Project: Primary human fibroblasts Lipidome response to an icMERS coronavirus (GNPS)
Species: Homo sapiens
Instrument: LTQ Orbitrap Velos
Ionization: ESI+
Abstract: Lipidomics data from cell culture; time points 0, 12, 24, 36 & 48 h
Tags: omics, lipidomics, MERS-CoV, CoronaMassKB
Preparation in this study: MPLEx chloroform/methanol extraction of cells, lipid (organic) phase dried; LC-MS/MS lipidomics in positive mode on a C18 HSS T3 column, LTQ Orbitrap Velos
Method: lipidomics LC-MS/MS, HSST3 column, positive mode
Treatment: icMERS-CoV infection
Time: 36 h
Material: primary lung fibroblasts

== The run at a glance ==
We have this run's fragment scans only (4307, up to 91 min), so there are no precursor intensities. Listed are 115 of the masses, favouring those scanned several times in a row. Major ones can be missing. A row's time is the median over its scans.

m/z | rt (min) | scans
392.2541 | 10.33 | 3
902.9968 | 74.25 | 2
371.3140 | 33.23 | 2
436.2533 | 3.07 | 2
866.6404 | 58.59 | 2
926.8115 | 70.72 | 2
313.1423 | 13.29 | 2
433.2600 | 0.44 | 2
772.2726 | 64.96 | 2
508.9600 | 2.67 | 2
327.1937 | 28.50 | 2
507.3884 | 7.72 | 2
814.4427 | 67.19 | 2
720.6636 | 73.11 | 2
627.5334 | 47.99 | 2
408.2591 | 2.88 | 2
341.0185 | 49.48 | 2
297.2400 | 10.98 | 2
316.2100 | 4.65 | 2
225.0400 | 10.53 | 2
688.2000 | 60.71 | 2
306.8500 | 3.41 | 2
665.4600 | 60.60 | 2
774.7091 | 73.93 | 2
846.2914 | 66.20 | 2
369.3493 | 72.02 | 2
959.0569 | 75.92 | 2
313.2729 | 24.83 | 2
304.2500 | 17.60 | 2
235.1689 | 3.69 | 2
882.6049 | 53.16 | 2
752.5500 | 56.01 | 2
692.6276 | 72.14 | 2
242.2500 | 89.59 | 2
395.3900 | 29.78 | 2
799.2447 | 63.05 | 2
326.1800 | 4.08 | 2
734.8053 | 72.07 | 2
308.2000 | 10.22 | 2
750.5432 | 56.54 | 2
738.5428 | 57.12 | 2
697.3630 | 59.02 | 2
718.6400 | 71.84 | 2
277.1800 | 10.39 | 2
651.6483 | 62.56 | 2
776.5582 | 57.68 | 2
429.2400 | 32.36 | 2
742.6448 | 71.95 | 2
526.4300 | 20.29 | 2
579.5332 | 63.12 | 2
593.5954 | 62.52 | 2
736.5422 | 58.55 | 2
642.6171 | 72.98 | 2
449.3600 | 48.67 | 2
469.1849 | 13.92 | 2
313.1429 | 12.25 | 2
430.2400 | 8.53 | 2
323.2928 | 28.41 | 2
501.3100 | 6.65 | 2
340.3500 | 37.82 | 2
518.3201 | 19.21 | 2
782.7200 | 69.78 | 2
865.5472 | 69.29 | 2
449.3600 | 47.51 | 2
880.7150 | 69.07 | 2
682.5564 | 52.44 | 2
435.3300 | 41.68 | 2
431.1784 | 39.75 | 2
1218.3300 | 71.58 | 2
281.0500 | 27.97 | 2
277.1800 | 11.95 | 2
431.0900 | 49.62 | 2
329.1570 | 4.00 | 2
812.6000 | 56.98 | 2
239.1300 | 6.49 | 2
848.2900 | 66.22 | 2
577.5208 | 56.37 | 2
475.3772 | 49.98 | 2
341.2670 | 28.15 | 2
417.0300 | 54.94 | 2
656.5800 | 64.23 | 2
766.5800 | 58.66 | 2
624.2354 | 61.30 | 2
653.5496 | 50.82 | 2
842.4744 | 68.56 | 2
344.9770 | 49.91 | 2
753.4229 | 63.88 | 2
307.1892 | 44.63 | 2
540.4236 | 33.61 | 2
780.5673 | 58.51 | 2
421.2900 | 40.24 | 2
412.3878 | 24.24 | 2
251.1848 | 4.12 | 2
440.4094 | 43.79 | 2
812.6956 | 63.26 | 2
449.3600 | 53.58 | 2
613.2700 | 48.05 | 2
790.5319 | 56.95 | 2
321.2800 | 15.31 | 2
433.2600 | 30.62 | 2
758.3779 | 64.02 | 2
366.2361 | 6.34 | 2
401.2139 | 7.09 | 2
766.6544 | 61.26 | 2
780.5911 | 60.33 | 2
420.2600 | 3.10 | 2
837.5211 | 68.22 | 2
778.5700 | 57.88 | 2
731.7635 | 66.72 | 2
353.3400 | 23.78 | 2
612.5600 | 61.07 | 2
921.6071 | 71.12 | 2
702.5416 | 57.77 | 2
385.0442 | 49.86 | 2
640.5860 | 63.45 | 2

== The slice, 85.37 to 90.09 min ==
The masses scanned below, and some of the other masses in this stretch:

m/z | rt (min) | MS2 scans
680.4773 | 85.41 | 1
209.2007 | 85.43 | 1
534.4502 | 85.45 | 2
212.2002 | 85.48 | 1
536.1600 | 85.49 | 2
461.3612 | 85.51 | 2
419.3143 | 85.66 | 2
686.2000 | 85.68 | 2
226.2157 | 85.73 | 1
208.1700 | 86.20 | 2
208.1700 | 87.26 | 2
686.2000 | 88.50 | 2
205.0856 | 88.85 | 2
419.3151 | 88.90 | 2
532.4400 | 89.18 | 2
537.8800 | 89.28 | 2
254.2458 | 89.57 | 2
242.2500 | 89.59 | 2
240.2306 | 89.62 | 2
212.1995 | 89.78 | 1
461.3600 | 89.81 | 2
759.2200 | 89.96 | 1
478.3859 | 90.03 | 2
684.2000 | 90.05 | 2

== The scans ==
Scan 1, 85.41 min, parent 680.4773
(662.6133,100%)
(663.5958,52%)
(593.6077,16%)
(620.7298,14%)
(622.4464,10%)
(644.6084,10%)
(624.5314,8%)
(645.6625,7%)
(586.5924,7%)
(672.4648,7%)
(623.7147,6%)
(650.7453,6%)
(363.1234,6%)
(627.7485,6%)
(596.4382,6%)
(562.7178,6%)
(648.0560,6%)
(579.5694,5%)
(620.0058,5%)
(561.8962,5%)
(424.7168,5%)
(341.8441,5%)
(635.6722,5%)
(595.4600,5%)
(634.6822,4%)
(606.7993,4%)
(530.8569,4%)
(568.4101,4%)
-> Best ion formula, uncertain: C42H67NO4P+. This ion alone may not settle the call. Some main peaks are unassigned, so the spectrum may be mixed.

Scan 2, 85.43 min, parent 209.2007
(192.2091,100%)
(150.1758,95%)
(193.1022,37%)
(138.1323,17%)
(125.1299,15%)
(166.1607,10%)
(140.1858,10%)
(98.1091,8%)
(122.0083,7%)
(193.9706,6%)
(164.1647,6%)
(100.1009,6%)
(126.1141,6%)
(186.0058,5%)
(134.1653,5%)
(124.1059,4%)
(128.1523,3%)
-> Composition C13H25N2+; not identified further. This scan alone may not settle the call.

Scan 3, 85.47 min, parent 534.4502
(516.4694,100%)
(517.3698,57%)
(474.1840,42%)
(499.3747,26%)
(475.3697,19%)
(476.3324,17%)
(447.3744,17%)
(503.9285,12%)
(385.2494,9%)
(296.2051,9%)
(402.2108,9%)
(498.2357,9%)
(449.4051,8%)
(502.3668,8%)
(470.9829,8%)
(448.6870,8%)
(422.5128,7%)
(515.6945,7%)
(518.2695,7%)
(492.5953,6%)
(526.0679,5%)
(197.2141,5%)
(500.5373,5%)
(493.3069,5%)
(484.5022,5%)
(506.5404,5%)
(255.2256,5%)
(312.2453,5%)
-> Best ion formula, uncertain: C33H60NO4+. This scan alone may not settle the call.

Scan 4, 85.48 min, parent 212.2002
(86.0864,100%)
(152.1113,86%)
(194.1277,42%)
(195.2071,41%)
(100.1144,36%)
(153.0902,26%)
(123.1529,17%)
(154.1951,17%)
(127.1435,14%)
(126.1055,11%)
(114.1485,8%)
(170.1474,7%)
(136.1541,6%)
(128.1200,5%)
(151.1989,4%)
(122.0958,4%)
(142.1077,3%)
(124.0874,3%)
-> Best ion formula, uncertain: C13H26NO+. This scan alone may not settle the call. Some main peaks are unassigned, so the spectrum may be mixed.

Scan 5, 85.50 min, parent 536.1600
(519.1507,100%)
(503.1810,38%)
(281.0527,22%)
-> Likely siloxane background ion. This scan alone may not settle the call. Confidence 0.93.

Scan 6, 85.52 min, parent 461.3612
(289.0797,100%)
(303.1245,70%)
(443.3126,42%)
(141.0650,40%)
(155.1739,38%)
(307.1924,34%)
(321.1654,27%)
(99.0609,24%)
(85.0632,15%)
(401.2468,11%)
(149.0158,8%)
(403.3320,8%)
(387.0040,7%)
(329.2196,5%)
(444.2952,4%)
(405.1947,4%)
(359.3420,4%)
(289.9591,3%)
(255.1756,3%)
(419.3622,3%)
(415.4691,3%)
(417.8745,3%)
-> Composition C29H49O4+; not identified further. This scan alone may not settle the call. Some main peaks are unassigned, so the spectrum may be mixed.

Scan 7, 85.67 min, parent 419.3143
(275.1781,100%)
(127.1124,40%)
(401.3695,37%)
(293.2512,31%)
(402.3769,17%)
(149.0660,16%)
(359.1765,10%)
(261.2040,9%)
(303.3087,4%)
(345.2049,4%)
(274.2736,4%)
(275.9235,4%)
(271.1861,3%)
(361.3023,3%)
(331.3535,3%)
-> Best ion formula, uncertain: C26H43O4+. This scan alone may not settle the call. Some main peaks are unassigned, so the spectrum may be mixed.

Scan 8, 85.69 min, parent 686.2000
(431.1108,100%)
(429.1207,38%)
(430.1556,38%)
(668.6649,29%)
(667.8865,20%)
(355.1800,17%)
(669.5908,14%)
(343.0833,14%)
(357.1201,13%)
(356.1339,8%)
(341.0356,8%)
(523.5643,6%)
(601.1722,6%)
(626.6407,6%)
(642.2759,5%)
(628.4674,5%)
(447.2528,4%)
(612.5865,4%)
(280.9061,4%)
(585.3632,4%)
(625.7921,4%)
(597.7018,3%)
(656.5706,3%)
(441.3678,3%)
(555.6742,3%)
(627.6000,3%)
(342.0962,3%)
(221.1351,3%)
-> Likely siloxane background ion. This scan alone may not settle the call. Confidence 0.93.

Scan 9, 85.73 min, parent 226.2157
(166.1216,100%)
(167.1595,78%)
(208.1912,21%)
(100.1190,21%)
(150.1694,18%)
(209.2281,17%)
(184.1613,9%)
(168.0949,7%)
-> Best ion formula, uncertain: C14H28NO+. This scan alone may not settle the call. Some main peaks are unassigned, so the spectrum may be mixed.

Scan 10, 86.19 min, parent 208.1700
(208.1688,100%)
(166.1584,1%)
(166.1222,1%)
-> Composition C13H22NO+; not identified further. Confidence 0.93.
Peak assignments: 166.1222: C10H16NO+ loss of C3H6; 166.1584: C11H20N+ loss of C2H2O; 208.1688: C13H22NO+ (precursor)

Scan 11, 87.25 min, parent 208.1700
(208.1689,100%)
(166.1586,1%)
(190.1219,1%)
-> Best ion formula, uncertain: C13H22NO+. This scan alone may not settle the call. Confidence 0.87.
Peak assignments: 166.1586: C11H20N+ loss of C2H2O; 208.1689: C13H22NO+ (precursor)

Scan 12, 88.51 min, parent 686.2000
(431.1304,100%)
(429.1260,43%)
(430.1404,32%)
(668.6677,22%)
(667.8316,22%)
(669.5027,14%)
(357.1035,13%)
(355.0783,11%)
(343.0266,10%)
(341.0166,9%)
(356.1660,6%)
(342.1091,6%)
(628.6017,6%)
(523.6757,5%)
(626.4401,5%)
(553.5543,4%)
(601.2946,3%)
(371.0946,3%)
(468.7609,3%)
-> Likely siloxane background ion. This scan alone may not settle the call. Confidence 0.93.

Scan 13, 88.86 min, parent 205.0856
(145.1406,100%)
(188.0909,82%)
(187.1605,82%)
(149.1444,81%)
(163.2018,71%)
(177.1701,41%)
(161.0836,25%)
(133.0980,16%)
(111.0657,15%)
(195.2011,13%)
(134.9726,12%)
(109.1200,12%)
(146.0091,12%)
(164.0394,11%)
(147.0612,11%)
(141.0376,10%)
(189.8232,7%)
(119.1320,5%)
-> Best ion formula, uncertain: C12H13O3+. This scan alone may not settle the call. Some main peaks are unassigned, so the spectrum may be mixed.

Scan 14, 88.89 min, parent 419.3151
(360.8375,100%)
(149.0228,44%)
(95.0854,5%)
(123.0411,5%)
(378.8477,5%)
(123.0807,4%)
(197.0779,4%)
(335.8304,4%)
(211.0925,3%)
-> C26H43O4+; most likely C26H42O4 as [M+H]+. No structure assigned. Some main peaks are unassigned, so the spectrum may be mixed.

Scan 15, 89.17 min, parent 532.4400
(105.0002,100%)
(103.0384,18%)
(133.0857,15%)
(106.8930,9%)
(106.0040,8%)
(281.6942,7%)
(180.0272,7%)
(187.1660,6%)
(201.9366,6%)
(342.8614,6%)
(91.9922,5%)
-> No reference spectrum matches. Candidate ion formulas, none certain: C30H62NO4S+ 0.19. Low-mass fragments fit 103.0384 C4H7O3+.

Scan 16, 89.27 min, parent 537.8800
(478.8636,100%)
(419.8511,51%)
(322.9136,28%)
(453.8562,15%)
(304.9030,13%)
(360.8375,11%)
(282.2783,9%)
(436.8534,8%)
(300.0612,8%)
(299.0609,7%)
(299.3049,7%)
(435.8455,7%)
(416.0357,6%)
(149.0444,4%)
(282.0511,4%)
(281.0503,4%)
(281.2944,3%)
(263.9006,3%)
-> Likely inorganic or metal-containing ion. Confidence 0.80.

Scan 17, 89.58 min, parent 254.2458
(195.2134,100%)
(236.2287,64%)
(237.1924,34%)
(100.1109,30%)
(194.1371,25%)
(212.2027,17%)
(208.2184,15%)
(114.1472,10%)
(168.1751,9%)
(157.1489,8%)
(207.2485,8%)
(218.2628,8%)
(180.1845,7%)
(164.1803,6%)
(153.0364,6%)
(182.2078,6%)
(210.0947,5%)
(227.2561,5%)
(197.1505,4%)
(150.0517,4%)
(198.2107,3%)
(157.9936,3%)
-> Best ion formula, uncertain: C16H32NO+. This scan alone may not settle the call. Some main peaks are unassigned, so the spectrum may be mixed.

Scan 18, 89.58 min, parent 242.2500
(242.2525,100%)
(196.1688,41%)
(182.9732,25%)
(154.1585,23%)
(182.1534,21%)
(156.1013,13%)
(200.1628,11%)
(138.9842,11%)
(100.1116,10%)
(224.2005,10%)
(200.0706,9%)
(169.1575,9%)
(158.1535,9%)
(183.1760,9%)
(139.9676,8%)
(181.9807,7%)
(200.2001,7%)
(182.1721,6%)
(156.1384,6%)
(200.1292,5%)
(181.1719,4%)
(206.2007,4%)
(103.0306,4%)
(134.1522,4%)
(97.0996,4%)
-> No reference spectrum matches. No formula scored well. Mass differences fit C3H9N to 183.1760.

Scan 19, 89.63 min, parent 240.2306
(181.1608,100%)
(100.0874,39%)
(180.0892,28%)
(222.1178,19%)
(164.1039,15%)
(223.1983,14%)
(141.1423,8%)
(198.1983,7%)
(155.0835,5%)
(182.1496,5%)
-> Best ion formula, uncertain: C15H30NO+. This scan alone may not settle the call. Some main peaks are unassigned, so the spectrum may be mixed.

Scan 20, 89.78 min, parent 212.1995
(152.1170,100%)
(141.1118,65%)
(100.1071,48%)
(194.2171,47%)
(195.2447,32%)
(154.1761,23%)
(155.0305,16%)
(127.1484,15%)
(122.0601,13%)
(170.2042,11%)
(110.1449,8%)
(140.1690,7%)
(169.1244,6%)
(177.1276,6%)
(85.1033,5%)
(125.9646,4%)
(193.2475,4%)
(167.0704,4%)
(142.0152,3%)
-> Best ion formula, uncertain: C13H26NO+. This scan alone may not settle the call. Some main peaks are unassigned, so the spectrum may be mixed.

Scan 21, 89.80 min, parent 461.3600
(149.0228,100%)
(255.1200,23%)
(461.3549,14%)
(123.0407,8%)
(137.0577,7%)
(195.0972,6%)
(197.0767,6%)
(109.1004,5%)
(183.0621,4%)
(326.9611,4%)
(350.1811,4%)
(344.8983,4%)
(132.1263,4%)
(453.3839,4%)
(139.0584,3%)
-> C29H49O4+; most likely C29H48O4 as [M+H]+. No structure assigned. Confidence 0.77. Class: Benzene and substituted derivatives.
Possible structures for C29H48O4 [M+H]+ (probability): 1-O-decyl 2-O-undecyl benzene-1,2-dicarboxylate, CCCCCCCCCCCOC(=O)c1ccccc1C(=O)OCCCCCCCCCC (20%); 2-henicosoxycarbonylbenzoic acid, CCCCCCCCCCCCCCCCCCCCCOC(=O)c1ccccc1C(=O)O (7%); other (73%)
Peak assignments: 109.1004: C8H13+; 149.0228: C8H5O3+

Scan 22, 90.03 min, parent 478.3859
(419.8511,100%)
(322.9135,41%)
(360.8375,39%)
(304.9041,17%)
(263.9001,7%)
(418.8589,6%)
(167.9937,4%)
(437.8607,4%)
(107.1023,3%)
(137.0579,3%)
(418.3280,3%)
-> Best ion formula, uncertain: C29H52NO4+. This scan alone may not settle the call. Some main peaks are unassigned, so the spectrum may be mixed.

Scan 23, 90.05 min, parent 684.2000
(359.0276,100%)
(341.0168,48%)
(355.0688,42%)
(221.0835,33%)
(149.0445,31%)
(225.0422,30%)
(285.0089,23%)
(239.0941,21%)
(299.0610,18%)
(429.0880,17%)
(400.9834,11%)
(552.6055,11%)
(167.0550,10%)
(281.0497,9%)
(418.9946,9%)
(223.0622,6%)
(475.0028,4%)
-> Likely siloxane background ion. Confidence 0.95.

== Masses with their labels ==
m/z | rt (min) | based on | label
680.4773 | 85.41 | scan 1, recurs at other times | tentatively C42H67NO4P+ (the spectrum may be mixed) (perhaps background, or a peak's tail)
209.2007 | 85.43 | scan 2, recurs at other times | probably C13H25N2+ (perhaps background, or a peak's tail)
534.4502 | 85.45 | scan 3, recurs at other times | tentatively C33H60NO4+ (perhaps background, or a peak's tail)
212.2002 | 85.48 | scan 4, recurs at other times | tentatively C13H26NO+ (the spectrum may be mixed) (perhaps background, or a peak's tail)
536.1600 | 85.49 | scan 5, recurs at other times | probably a siloxane background ion (perhaps background, or a peak's tail)
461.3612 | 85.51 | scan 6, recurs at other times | probably C29H49O4+ (the spectrum may be mixed) (perhaps background, or a peak's tail)
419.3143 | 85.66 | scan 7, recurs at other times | tentatively C26H43O4+ (the spectrum may be mixed) (perhaps background, or a peak's tail)
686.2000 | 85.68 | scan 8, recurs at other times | probably a siloxane background ion (perhaps background, or a peak's tail)
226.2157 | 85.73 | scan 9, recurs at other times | tentatively C14H28NO+ (the spectrum may be mixed) (perhaps background, or a peak's tail)
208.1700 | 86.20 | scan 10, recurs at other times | C13H22NO+ (perhaps background, or a peak's tail)
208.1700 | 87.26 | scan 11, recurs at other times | tentatively C13H22NO+ (perhaps background, or a peak's tail)
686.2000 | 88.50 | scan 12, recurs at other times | probably a siloxane background ion (perhaps background, or a peak's tail)
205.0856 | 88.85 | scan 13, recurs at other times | tentatively C12H13O3+ (the spectrum may be mixed) (perhaps background, or a peak's tail)
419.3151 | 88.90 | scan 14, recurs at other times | probably C26H42O4 [M+H]+ (the spectrum may be mixed) (perhaps background, or a peak's tail)
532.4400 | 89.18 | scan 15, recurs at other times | unknown (perhaps background, or a peak's tail)
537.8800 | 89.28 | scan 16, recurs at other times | probably an inorganic or metal-containing ion (perhaps background, or a peak's tail)
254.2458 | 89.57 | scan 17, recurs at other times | tentatively C16H32NO+ (the spectrum may be mixed) (perhaps background, or a peak's tail)
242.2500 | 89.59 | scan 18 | unknown
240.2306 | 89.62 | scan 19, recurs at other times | tentatively C15H30NO+ (the spectrum may be mixed) (perhaps background, or a peak's tail)
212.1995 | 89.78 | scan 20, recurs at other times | tentatively C13H26NO+ (the spectrum may be mixed) (perhaps background, or a peak's tail)
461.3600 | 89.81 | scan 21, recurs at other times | probably C29H48O4 [M+H]+ (perhaps background, or a peak's tail)
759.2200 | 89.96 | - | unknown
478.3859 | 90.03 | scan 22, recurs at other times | tentatively C29H52NO4+ (the spectrum may be mixed) (perhaps background, or a peak's tail)
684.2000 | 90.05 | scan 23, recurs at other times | probably a siloxane background ion (perhaps background, or a peak's tail)